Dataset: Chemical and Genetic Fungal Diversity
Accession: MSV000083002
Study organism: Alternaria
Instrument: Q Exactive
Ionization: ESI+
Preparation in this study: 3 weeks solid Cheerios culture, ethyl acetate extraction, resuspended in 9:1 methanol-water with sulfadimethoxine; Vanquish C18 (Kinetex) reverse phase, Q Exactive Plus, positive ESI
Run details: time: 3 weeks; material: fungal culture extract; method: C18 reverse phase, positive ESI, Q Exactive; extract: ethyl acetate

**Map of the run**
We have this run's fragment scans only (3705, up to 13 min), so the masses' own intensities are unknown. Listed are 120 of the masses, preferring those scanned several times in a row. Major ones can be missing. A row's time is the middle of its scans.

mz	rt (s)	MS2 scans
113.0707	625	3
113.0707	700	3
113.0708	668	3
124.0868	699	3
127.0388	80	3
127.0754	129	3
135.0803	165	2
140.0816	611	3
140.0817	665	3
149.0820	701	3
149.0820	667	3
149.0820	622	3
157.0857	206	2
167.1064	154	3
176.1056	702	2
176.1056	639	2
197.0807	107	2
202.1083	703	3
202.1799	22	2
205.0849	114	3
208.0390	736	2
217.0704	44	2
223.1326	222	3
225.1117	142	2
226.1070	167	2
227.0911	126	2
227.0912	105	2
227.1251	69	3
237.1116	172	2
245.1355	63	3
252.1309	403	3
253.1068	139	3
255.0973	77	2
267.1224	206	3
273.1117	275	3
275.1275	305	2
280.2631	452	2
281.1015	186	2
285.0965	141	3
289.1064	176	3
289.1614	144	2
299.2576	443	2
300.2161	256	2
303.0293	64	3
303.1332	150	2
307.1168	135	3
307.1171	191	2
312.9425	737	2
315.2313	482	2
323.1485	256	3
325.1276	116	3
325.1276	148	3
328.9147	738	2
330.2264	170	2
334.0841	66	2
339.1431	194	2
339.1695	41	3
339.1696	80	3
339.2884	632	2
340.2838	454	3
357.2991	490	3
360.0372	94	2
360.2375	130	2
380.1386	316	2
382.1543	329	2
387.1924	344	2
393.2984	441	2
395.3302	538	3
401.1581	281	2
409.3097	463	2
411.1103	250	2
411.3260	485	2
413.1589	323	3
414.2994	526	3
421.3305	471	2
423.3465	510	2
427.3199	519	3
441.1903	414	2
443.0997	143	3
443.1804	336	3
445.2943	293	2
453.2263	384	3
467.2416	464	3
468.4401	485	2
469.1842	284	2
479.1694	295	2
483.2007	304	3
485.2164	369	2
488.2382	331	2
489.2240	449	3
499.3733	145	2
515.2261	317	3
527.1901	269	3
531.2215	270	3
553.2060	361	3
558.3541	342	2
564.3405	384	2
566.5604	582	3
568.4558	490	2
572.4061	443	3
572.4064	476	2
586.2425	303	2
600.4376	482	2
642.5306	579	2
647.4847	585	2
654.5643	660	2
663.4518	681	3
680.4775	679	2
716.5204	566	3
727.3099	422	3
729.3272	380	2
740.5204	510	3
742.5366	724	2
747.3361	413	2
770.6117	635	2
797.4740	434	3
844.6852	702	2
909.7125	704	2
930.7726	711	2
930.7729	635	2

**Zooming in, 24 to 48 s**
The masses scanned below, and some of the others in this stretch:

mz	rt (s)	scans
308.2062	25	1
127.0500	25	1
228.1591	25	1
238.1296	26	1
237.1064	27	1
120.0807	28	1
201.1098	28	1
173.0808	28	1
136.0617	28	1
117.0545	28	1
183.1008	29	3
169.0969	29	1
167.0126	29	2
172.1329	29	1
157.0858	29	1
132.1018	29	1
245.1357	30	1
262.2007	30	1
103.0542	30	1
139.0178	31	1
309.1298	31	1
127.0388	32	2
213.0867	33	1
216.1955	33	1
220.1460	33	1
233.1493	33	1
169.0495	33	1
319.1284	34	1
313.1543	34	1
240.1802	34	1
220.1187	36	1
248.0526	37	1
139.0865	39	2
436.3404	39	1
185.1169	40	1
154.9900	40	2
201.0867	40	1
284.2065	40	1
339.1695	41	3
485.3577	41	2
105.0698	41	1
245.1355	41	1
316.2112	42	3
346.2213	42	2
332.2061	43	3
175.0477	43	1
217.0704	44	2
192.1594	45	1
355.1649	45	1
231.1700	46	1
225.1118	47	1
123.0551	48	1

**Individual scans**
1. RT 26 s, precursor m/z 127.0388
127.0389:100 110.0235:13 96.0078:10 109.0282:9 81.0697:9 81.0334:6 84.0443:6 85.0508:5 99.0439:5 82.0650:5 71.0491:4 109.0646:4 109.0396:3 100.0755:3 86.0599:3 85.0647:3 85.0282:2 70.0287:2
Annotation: Ion formula C6H7O3+; adduct and structure open. This scan alone may not settle the call.

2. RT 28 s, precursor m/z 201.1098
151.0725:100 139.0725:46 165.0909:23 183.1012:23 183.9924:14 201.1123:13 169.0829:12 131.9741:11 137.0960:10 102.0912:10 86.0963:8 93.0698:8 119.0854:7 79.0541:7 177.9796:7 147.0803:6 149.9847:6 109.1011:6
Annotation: Best ion formula, uncertain: C6H13N6O2+. This scan alone may not settle the call. Estimated probability 0.71.
Chance of each structure for C6H12N6O2 [M+H]+:
COCNc1nc(N)nc(NCO)n1 (15%)
none of these (85%)

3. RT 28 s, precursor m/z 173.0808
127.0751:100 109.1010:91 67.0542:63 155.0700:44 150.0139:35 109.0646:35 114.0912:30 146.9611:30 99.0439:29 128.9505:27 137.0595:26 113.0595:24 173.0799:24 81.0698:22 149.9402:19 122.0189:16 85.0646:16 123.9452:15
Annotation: Precursor loses H2O to 155.0700, 2 H2O to 137.0595, CH2O2 to 127.0751, CH2O2 + H2O to 109.0646. Fragments with one fitting formula: 155.0700 C8H11O3+, 127.0751 C7H11O2+, 109.0646 C7H9O+, 99.0439 C5H7O2+, 67.0542 C5H7+.

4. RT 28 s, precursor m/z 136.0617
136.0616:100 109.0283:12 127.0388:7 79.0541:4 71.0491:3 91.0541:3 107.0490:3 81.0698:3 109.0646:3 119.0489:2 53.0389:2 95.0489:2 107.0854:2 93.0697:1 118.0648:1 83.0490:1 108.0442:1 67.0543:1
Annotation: Best ion formula, uncertain: C5H6N5+.

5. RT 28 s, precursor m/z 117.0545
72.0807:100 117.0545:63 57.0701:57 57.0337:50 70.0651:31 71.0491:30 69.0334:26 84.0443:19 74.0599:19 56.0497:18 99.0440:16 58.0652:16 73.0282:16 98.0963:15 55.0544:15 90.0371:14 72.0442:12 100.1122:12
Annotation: Precursor loses H2O to 99.0440, CH2O2 to 71.0491, C2H4O2 to 57.0337. Fragments with one fitting formula: 71.0491 C4H7O+, 69.0334 C4H5O+, 57.0701 C4H9+, 57.0337 C3H5O+, 56.0497 C3H6N+.

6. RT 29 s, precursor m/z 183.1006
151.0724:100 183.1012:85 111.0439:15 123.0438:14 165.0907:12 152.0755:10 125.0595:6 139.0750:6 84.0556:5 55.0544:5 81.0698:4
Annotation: Ion formula C10H15O3+; adduct and structure open.

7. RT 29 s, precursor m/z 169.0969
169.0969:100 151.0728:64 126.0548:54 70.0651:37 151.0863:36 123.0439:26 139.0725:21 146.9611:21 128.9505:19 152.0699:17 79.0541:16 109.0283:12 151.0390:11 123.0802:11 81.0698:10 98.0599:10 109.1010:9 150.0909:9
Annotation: Fragments: 126.0548 C6H8NO2+, 70.0651 C4H8N+. Best ion formula, uncertain: C8H13N2O2+. Estimated probability 0.78.

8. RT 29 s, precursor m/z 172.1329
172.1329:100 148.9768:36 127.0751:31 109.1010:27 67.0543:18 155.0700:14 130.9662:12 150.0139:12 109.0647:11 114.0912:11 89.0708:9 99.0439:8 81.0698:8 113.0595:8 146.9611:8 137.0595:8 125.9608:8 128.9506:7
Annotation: Likely formula C9H17NO2 ([M+H]+, ion C9H18NO2+). Estimated probability 0.76.

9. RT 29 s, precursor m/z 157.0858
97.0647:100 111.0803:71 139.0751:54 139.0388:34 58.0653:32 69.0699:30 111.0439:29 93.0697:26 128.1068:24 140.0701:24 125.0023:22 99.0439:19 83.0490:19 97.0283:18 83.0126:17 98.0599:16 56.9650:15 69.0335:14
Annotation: Precursor loses H2O to 139.0751, CH2O2 to 111.0803, C2H6O to 111.0439, C2H4O2 to 97.0647. Fragments with one fitting formula: 111.0803 C7H11O+, 111.0439 C6H7O2+, 97.0647 C6H9O+, 93.0697 C7H9+, 69.0699 C5H9+.

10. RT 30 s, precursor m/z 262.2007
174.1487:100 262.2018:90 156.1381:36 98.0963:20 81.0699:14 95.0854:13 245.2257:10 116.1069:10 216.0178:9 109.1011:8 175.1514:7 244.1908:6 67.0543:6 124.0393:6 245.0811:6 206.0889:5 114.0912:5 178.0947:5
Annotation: Fragment formulas: 174.1487 C9H20NO2+, 156.1381 C9H18NO+. Ion formula C13H28NO4+; adduct and structure open. Estimated probability 0.93.

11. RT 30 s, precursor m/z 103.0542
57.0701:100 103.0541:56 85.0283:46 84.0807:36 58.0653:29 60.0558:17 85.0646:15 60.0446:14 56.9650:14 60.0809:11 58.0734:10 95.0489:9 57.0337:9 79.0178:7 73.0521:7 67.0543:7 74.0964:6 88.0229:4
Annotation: Unassigned.

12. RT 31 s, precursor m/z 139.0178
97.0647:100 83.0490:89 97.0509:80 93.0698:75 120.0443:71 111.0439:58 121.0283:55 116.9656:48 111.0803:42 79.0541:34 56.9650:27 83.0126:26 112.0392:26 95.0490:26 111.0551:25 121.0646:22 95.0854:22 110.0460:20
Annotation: No confident match or formula.

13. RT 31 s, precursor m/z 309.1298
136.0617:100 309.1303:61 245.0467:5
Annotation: Best ion formula, uncertain: C12H17N6O4+. Another ion of the same compound would help confirm this. Estimated probability 0.64.

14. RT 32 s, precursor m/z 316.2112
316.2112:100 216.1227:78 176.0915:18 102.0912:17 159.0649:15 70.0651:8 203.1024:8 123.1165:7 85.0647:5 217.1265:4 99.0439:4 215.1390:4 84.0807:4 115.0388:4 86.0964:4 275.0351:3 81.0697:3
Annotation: Tentatively COC(=O)CCC(=O)OCCN1C(C)(C)CC(O)CC1(C)C (C16H29NO5, [M+H]+). Estimated probability 0.63.
Chance of each structure for C16H29NO5 [M+H]+:
COC(=O)CCC(=O)OCCN1C(C)(C)CC(O)CC1(C)C (63%)
C=C(CC(=O)OC)OOCCN1C(C)(C)CC(O)CC1(C)C (6%)
COC(=O)CCC(=O)OCCN1C(C)(C)CCC(O)C1(C)C (3%)
none of these (28%)

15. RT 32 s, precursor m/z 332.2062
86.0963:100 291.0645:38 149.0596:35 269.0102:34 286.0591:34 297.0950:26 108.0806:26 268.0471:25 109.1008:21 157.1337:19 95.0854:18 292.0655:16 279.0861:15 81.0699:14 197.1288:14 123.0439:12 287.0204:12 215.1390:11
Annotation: Likely formula C16H29NO6 ([M+H]+, ion C16H30NO6+).

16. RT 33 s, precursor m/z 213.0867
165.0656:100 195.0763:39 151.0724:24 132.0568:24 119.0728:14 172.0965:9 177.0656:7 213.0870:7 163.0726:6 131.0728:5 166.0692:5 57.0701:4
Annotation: Assigned product ions: 195.0763 C9H11N2O3+, 177.0656 C9H9N2O2+, 165.0656 C8H9N2O2+. C9H12N2O4, [M+H]+: NC(CO)C(O)c1ccc([N+](=O)[O-])cc1 or an isomer (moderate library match). Class: Benzenoids / Benzene and substituted derivatives.

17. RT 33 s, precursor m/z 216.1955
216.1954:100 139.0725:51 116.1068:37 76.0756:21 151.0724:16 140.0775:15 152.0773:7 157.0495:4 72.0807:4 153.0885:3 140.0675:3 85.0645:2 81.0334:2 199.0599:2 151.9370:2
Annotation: Assigned ions: 116.1068 C6H14NO+, 85.0645 C5H9O+, 76.0756 C3H10NO+, 72.0807 C4H10N+. Likely formula C12H25NO2 ([M+H]+, ion C12H26NO2+).

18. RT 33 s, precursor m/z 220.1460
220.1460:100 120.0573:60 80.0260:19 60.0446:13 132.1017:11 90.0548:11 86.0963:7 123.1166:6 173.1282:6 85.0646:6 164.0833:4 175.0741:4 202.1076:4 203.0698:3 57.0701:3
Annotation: Fragments: 120.0573 C5H11ClN+, 86.0963 C5H12N+, 80.0260 C2H7ClN+, 60.0446 C2H6NO+. Likely formula C11H22ClNO ([M+H]+, ion C11H23ClNO+). Estimated probability 0.75.
Chance of each structure for C11H22ClNO [M+H]+:
CC1(C)CC(O)CC(C)(C)N1CCCl (in silico) (18%)
none of these (82%)

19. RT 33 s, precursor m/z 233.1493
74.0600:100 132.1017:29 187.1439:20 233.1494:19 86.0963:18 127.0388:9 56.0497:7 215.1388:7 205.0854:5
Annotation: Assigned product ions: 132.1017 C6H14NO2+, 74.0600 C3H8NO+. Likely formula C10H20N2O4 ([M+H]+, ion C10H21N2O4+). Estimated probability 0.98. Class: Carboxylic acids and derivatives.

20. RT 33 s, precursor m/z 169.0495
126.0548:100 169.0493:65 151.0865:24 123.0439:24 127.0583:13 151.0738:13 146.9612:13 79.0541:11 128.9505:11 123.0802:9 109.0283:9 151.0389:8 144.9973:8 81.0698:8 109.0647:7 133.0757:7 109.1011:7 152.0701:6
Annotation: Assigned product ions: 123.0439 C7H7O2+, 109.0283 C6H5O2+, 79.0541 C6H7+. Likely formula C8H8O4 ([M+H]+, ion C8H9O4+). Some main peaks are unassigned, so the spectrum may be mixed.

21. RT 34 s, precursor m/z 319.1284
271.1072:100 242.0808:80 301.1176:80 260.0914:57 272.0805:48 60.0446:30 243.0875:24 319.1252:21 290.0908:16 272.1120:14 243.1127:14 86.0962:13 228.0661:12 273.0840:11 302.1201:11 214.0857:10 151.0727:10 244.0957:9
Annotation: Best ion formula, uncertain: C16H19N2O5+. Another ion of the same compound would help confirm this. Estimated probability 0.51.

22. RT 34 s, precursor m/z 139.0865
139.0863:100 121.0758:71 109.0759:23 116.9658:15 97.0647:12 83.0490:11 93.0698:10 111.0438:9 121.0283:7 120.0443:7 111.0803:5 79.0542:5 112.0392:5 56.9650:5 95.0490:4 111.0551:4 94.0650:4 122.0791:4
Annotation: Likely formula C7H10N2O ([M+H]+, ion C7H11N2O+). This scan alone may not settle the call. Estimated probability 0.80.

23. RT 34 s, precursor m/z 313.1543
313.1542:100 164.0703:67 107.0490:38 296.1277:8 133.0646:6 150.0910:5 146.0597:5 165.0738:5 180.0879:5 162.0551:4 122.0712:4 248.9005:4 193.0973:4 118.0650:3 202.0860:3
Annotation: Assigned ions: 164.0703 C9H10NO2+, 107.0490 C7H7O+. Likely formula C18H20N2O3 ([M+H]+, ion C18H21N2O3+). Estimated probability 0.94.

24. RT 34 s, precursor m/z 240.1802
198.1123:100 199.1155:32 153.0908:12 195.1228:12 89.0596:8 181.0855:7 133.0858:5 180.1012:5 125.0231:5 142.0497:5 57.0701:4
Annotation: Best ion formula, uncertain: C10H26NO5+. This scan alone may not settle the call. Some main peaks are unassigned, so the spectrum may be mixed.

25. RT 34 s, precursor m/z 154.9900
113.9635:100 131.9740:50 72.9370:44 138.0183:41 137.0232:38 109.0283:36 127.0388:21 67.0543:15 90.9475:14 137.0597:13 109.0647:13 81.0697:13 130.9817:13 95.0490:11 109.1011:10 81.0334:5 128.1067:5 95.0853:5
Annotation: Probably not a sample metabolite as such: iron adduct ion, FeC4H7N2O+. Estimated probability 0.92.

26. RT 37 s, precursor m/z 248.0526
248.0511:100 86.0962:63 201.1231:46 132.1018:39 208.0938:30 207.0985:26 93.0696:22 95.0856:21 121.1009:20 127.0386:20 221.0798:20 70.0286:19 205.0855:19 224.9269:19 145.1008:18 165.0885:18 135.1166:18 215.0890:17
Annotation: Best ion formula, uncertain: C10H11NNaO5+. Another ion of the same compound would help confirm this.

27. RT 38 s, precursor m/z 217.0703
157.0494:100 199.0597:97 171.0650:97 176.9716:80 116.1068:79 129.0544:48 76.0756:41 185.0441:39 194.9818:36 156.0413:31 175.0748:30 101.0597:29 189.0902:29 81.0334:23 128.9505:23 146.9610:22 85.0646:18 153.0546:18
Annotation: Fragment formulas: 199.0597 C9H11O5+, 185.0441 C8H9O5+, 171.0650 C8H11O4+, 157.0494 C7H9O4+, 129.0544 C6H9O3+, 101.0597 C5H9O2+. Likely formula C9H12O6 ([M+H]+, ion C9H13O6+). Estimated probability 0.95.

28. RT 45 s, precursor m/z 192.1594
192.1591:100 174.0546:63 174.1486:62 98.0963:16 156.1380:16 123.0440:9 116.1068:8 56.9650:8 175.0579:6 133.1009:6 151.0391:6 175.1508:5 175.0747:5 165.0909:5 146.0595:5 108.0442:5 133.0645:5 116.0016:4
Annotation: Ion formula C9H22NO3+; adduct and structure open. Estimated probability 0.99.

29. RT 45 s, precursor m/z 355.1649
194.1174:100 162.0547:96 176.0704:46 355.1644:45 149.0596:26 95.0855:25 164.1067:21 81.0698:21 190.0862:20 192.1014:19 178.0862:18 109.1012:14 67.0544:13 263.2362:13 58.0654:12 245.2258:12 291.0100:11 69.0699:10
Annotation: Likely formula C20H22N2O4 ([M+H]+, ion C20H23N2O4+). Estimated probability 0.77.

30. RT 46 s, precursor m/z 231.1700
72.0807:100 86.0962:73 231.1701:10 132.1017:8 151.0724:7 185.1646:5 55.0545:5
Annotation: Neutral formula C11H22N2O3 ([M+H]+); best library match ValylIsoleucine, SMILES CCC(C)C(NC(=O)C(N)C(C)C)C(=O)O. Regioisomers cannot be ruled out by MS2. (Organic acids and derivatives > Carboxylic acids and derivatives)

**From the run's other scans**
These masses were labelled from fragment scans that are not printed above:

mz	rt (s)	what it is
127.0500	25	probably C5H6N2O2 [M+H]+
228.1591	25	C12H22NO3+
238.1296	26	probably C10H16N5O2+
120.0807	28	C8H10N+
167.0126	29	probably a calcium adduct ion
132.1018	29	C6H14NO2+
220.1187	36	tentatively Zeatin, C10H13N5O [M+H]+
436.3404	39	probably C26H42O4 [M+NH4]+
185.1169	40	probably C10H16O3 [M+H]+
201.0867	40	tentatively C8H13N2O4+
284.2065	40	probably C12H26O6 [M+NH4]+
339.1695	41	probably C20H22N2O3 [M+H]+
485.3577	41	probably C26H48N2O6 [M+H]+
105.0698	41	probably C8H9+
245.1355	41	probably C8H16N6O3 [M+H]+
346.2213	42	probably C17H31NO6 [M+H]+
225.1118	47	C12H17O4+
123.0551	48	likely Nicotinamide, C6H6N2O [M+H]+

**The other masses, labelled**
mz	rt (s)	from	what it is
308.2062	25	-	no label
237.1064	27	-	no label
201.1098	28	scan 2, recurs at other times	tentatively C6H13N6O2+ (perhaps background, or a peak's tail)
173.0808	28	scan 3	no label
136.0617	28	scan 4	tentatively C5H6N5+
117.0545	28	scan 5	no label
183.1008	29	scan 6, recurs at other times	probably C10H15O3+ (perhaps background, or a peak's tail)
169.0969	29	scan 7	tentatively C8H13N2O2+
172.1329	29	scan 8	probably C9H17NO2 [M+H]+
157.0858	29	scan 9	no label
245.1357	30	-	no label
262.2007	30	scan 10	C13H28NO4+
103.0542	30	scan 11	no label
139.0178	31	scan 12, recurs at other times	no label (perhaps background, or a peak's tail)
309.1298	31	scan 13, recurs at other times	tentatively C12H17N6O4+ (perhaps background, or a peak's tail)
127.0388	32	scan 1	probably C6H7O3+
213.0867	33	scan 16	tentatively NC(CO)C(O)c1ccc([N+](=O)[O-])cc1 or an isomer, C9H12N2O4 [M+H]+
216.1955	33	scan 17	probably C12H25NO2 [M+H]+
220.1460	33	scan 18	probably C11H22ClNO [M+H]+
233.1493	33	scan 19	probably C10H20N2O4 [M+H]+
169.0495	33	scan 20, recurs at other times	probably C8H8O4 [M+H]+ (the spectrum may be mixed) (perhaps background, or a peak's tail)
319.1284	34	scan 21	tentatively C16H19N2O5+
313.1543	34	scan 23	probably C18H20N2O3 [M+H]+
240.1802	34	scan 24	tentatively C10H26NO5+ (the spectrum may be mixed)
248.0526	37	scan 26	tentatively C10H11NNaO5+
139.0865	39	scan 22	probably C7H10N2O [M+H]+
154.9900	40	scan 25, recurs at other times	probably an iron adduct ion (perhaps background, or a peak's tail)
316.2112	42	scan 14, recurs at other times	tentatively COC(=O)CCC(=O)OCCN1C(C)(C)CC(O)CC1(C)C, C16H29NO5 [M+H]+, usually a lab contaminant (perhaps background, or a peak's tail)
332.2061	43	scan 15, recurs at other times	probably C16H29NO6 [M+H]+ (perhaps background, or a peak's tail)
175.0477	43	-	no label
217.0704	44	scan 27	probably C9H12O6 [M+H]+
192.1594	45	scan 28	C9H22NO3+
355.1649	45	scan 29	probably C20H22N2O4 [M+H]+
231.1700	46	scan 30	putatively ValylIsoleucine or an isomer, C11H22N2O3 [M+H]+